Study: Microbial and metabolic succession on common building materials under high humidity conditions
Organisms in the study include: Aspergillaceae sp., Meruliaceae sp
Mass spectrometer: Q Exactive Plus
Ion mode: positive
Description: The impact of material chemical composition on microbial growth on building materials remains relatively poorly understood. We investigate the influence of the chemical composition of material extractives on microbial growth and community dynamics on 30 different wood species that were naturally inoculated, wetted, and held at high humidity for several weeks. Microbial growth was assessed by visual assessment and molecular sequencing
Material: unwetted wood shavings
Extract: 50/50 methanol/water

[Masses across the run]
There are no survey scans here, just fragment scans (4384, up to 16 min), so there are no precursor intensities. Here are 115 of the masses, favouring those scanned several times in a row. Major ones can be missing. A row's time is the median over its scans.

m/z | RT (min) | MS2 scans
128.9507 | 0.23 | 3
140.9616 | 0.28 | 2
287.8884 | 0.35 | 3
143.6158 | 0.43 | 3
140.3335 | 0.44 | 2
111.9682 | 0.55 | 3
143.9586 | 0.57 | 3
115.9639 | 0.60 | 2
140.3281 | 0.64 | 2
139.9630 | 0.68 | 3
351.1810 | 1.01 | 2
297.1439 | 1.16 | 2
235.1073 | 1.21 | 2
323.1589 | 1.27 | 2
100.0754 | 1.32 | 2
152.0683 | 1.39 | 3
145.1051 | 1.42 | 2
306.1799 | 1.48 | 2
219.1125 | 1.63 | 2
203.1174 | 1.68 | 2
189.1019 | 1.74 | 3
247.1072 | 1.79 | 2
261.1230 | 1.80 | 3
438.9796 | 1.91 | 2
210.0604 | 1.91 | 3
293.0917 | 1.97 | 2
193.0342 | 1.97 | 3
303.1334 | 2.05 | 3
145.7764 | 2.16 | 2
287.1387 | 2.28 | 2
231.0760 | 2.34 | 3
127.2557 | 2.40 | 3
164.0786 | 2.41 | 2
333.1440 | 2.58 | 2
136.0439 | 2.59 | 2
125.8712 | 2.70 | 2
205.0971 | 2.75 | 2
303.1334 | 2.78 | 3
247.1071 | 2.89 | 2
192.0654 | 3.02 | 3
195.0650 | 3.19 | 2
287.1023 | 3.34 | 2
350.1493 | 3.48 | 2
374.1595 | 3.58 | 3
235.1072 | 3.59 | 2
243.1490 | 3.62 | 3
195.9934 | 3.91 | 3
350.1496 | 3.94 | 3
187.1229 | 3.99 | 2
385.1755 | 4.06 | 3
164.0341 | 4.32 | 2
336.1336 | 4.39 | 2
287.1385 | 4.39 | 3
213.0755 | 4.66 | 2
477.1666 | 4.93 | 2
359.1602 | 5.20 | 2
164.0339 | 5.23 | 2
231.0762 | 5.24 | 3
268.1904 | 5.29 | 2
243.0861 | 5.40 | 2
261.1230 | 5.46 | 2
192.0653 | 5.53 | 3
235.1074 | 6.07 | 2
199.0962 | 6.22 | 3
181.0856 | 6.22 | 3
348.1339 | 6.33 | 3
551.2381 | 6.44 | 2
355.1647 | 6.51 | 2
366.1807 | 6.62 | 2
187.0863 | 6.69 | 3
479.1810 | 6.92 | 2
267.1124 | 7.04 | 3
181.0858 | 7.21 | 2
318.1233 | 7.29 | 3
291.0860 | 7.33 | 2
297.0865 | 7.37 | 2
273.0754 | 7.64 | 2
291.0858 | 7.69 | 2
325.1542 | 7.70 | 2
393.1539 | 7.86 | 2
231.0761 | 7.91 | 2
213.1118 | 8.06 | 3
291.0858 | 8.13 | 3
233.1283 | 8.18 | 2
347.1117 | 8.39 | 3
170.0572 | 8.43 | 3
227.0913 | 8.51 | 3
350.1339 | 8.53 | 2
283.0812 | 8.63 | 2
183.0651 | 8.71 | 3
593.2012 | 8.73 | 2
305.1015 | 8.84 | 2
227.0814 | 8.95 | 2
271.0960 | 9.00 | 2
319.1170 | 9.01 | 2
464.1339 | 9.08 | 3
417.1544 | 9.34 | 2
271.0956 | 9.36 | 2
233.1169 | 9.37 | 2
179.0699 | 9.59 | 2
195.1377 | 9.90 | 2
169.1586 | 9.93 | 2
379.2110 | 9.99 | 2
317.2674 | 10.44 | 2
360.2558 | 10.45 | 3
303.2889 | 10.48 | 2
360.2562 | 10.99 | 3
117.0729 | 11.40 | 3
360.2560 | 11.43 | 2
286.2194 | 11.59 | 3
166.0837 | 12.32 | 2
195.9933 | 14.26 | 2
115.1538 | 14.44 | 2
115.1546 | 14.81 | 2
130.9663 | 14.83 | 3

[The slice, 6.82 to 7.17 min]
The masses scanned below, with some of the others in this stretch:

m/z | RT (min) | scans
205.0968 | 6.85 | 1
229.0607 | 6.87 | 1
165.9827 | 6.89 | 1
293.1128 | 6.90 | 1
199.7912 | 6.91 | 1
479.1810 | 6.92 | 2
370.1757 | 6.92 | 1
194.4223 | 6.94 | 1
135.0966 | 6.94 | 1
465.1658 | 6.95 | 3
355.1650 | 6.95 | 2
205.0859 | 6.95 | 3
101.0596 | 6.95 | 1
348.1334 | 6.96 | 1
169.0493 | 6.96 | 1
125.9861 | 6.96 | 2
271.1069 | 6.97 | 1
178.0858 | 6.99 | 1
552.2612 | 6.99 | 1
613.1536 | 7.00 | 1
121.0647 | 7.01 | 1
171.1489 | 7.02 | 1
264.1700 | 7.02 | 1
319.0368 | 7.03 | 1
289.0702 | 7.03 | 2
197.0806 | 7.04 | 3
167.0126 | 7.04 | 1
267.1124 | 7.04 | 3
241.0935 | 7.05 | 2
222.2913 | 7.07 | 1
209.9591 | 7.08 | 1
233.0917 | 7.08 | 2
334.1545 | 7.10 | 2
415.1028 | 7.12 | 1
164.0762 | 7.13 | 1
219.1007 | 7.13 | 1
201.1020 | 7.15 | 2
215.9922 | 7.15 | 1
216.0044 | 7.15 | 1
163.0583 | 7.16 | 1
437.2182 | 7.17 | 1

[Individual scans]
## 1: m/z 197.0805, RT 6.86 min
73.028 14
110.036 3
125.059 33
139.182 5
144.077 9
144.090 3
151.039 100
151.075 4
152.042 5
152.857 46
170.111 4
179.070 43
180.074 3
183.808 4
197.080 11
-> C10H13O4+; most likely C10H12O4 as [M+H]+. No structure assigned.
Peak assignments:
73.028: C3H5O2+ loss of C7H8O2
125.059: C7H9O2+ loss of C3H4O2
151.039: C8H7O3+ loss of C2H6O
151.075: C9H11O2+ loss of CH2O2
179.070: C10H11O3+ loss of H2O
197.080: C10H13O4+ (precursor)
Possible structures for C10H12O4 [M+H]+ (probability):
beta-Hydroxypropiovanillone, COc1cc(C(=O)CCO)ccc1O (0.34)
Ethyl vanillate, CCOC(=O)c1ccc(O)c(OC)c1 (0.07)
2,4'-dihydroxy-3'-methoxypropiophenone, COc1cc(C(=O)C(C)O)ccc1O (0.03)
something else (0.56)

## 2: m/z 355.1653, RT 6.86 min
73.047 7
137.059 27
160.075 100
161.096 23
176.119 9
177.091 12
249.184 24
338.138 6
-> The ion is C20H23N2O4+.
Peak assignments:
137.059: C8H9O2+
160.075: C10H10NO+ loss of C10H13NO3
161.096: C11H13O+ loss of C9H10N2O3
177.091: C11H13O2+ loss of C9H10N2O2
338.138: C20H20NO4+ loss of NH3

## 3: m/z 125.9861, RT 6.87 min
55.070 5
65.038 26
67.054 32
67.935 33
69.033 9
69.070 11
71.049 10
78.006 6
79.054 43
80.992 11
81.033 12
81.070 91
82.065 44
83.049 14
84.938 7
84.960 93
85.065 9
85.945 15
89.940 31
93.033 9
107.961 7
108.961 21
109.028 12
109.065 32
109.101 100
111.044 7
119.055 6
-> Formula: undetermined. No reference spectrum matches.

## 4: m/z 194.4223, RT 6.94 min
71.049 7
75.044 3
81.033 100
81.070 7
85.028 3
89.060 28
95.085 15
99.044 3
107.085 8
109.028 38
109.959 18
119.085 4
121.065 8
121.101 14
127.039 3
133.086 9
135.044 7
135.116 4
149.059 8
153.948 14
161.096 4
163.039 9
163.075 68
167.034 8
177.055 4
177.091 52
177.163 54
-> Formula: undetermined. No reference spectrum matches.

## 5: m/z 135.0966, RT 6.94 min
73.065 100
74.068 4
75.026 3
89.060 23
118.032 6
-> Formula: undetermined. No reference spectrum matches.

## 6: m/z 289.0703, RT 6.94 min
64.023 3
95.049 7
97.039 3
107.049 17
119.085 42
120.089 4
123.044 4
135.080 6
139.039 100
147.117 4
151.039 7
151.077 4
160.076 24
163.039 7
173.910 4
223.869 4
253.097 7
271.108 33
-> C15H13O6+; most likely C15H12O6 as [M+H]+. No structure assigned.
Peak assignments:
95.049: C6H7O+ loss of C9H6O5
107.049: C7H7O+ loss of C8H6O5
123.044: C7H7O2+ loss of C8H6O4
139.039: C7H7O3+ loss of C8H6O3
151.039: C8H7O3+ loss of C7H6O3
163.039: C9H7O3+ loss of C6H6O3
Possible structures (probability):
O=C1C=CC(C2Oc3cc(O)cc(O)c3CC2O)=CC1=O as [M+H]+ (0.08)
Epigallocatechin, Oc1cc(O)c2c(c1)OC(c1cc(O)c(O)c(O)c1)C(O)C2 as [M+H-H2O]+ (0.08)
4-(5,7-dihydroxy-2H-chromen-3-yl)benzene-1,2,3-triol, Oc1cc(O)c2c(c1)OCC(c1ccc(O)c(O)c1O)=C2 as [M+H]+ (0.04)
something else (0.80)

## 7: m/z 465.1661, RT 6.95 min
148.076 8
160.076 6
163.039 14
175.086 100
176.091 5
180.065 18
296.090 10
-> Tentative formulas, best first: C25H25N2O7+, score 0.19. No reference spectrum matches.

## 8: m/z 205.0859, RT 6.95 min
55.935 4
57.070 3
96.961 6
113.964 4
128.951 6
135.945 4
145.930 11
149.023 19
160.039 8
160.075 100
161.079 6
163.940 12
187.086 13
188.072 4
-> The ion is C12H13O3+. A better scan would help confirm this. Much of the strong signal is not assigned to this ion.

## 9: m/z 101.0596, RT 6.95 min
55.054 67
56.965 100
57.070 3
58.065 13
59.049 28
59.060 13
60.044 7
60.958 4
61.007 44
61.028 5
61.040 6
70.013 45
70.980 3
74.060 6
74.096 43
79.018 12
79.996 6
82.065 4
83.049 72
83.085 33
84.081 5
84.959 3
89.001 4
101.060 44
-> C5H9O2+; most likely C5H8O2 as [M+H]+. No structure assigned.

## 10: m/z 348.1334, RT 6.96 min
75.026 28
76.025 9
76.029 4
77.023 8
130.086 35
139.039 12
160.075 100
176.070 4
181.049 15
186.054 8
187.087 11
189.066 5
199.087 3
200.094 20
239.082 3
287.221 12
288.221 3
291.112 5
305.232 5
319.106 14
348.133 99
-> Low-mass fragments fit 139.039 C7H7O3+, 130.086 C6H12NO2+, 77.023 C2H5O3+. Tentative formulas, best first: C20H18N3O3+, score 0.36. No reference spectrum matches.

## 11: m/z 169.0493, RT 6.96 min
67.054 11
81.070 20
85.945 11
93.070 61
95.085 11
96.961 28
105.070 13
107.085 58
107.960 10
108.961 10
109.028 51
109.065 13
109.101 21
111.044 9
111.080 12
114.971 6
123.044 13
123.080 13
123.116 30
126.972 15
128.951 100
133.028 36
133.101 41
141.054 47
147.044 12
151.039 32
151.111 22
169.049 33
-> C8H9O4+; most likely C8H8O4 as [M+H]+. No structure assigned. Much of the strong signal is not assigned to this ion.

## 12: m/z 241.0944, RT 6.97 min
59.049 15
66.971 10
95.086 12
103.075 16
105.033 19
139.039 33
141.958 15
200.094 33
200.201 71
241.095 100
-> Low-mass fragments fit 95.086 C7H11+, 59.049 C3H7O+. Formula: undetermined. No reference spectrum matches.

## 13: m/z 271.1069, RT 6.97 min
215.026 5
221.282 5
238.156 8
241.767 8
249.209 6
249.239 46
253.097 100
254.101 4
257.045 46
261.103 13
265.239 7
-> Ion formula probably C15H15N2O3+. Much of the strong signal is not assigned to this ion.

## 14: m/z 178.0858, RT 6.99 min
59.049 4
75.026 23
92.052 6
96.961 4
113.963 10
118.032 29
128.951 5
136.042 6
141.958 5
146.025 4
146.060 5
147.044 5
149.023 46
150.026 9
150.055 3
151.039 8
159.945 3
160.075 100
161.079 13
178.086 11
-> C10H12NO2+; most likely C10H11NO2 as [M+H]+. No structure assigned. Much of the strong signal is not assigned to this ion.

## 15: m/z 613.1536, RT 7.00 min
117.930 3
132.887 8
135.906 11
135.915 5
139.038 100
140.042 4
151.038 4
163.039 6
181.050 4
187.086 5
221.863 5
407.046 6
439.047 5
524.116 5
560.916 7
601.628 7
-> Ion formula probably C30H29O14+.
Peak assignments:
139.038: C7H7O3+
163.039: C9H7O3+
181.050: C9H9O4+
407.046: C14H15O14+
Possible structures for C30H28O14 [M+H]+ (probability):
Oc1cc(O)c(CC(O)C(c2cc(O)c(O)c(O)c2)c2c(O)cc3c(c2O)CC(O)C(c2cc(O)c(O)c(O)c2)O3)c(O)c1 (0.11)
Oc1cc(O)c(CC(O)C(c2cc(O)c(O)c(O)c2)c2c(O)cc(O)c3c2OC(c2cc(O)c(O)c(O)c2)C(O)C3)c(O)c1 (0.06)
something else (0.83)

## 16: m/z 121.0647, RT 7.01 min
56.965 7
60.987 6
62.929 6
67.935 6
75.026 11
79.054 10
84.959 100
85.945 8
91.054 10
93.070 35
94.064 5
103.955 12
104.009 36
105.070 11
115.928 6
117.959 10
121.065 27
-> The ion is C8H9O+. May be an in-source fragment. Much of the strong signal is not assigned to this ion.

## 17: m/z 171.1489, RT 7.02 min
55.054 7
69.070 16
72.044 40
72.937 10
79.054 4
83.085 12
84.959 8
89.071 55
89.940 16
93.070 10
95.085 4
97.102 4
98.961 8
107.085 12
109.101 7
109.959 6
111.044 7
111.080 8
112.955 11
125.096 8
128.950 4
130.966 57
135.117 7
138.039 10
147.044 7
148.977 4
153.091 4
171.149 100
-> The ion is C9H19N2O+.
Peak assignments:
55.054: C4H7+ loss of C5H12N2O
69.070: C5H9+ loss of C4H10N2O
72.044: C3H6NO+ loss of C6H13N
79.054: C6H7+
83.085: C6H11+ loss of C3H8N2O
89.071: C3H9N2O+ loss of C6H10
93.070: C7H9+
95.085: C7H11+ loss of C2H8N2O
97.102: C7H13+ loss of C2H6N2O
107.085: C8H11+
109.101: C8H13+ loss of CH6N2O
111.080: C7H11O+ loss of C2H8N2
125.096: C8H13O+ loss of CH6N2
171.149: C9H19N2O+ (precursor)

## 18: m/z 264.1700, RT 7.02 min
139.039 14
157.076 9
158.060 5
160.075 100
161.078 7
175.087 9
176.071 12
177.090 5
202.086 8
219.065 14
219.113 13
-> The ion is C14H22N3O2+.
Peak assignments:
160.075: C10H10NO+ loss of C4H12N2O
175.087: C10H11N2O+ loss of C4H11NO
176.071: C10H10NO2+ loss of C4H12N2
177.090: C11H13O2+ loss of C3H9N3
219.113: C12H15N2O2+ loss of C2H7N

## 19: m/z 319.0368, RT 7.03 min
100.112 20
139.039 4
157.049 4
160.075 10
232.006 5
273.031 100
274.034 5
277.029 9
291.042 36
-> Precursor loses CO to 291.042, CH2O2 to 273.031. Low-mass fragments fit 100.112 C6H14N+. Formula: undetermined. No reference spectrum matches.

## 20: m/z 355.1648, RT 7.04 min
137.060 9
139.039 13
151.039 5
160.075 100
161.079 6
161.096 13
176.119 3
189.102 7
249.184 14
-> The ion is C20H23N2O4+.
Peak assignments:
137.060: C8H9O2+
139.039: C7H7O3+
151.039: C8H7O3+
160.075: C10H10NO+ loss of C10H13NO3
161.096: C11H13O+ loss of C9H10N2O3
189.102: C11H13N2O+ loss of C9H10O3

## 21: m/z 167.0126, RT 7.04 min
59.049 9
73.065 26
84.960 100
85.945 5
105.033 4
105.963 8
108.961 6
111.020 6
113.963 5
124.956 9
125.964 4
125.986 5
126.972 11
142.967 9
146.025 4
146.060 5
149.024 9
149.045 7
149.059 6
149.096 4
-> Low-mass fragments fit 59.049 C3H7O+. Formula: undetermined. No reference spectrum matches.

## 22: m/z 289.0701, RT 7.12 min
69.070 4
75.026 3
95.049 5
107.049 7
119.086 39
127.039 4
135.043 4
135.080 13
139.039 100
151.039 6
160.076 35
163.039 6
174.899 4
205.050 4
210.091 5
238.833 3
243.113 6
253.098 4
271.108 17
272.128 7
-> C15H13O6+; most likely C15H12O6 as [M+H]+. No structure assigned.

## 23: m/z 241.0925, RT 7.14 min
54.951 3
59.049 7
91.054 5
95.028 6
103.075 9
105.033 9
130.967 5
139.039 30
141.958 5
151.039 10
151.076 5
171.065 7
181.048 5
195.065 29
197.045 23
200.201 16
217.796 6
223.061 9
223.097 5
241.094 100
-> Low-mass fragments fit 103.075 C5H11O2+, 59.049 C3H7O+. Formula: undetermined. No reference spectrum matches.

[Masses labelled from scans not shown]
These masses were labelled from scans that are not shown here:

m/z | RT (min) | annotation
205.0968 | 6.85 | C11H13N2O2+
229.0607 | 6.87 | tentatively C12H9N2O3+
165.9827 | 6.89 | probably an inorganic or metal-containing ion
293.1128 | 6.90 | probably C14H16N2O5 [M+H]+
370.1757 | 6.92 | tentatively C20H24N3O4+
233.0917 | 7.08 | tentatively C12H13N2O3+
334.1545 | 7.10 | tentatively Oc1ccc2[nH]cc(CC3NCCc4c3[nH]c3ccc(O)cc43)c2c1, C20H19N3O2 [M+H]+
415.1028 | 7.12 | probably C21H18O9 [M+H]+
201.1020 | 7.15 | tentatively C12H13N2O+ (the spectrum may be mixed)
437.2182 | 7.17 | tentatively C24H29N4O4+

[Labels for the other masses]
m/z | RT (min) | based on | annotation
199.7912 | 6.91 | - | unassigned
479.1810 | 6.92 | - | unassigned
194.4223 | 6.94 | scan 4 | unassigned
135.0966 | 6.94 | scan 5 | unassigned
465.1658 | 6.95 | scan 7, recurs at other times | unassigned (perhaps background, or a peak's tail)
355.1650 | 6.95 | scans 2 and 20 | C20H23N2O4+
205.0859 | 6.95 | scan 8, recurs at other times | probably C12H13O3+ (the spectrum may be mixed) (perhaps background, or a peak's tail)
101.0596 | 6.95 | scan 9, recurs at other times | probably C5H8O2 [M+H]+ (perhaps background, or a peak's tail)
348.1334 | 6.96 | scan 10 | unassigned
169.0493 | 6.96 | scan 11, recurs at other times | probably C8H8O4 [M+H]+ (the spectrum may be mixed) (perhaps background, or a peak's tail)
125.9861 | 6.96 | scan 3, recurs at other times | unassigned (perhaps background, or a peak's tail)
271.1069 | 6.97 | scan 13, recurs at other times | tentatively C15H15N2O3+ (the spectrum may be mixed) (perhaps background, or a peak's tail)
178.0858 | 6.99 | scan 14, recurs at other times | probably C10H11NO2 [M+H]+ (the spectrum may be mixed) (perhaps background, or a peak's tail)
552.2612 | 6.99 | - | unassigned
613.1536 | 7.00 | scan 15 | tentatively C30H29O14+
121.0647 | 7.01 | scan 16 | probably C8H9O+ (the spectrum may be mixed)
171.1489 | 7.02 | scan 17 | C9H19N2O+
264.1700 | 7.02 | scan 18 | C14H22N3O2+
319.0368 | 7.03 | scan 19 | unassigned
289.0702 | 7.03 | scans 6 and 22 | probably C15H12O6 [M+H]+
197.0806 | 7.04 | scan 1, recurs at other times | probably C10H12O4 [M+H]+ (perhaps background, or a peak's tail)
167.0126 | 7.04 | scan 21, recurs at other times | unassigned (perhaps background, or a peak's tail)
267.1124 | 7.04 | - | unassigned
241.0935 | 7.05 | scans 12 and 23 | unassigned
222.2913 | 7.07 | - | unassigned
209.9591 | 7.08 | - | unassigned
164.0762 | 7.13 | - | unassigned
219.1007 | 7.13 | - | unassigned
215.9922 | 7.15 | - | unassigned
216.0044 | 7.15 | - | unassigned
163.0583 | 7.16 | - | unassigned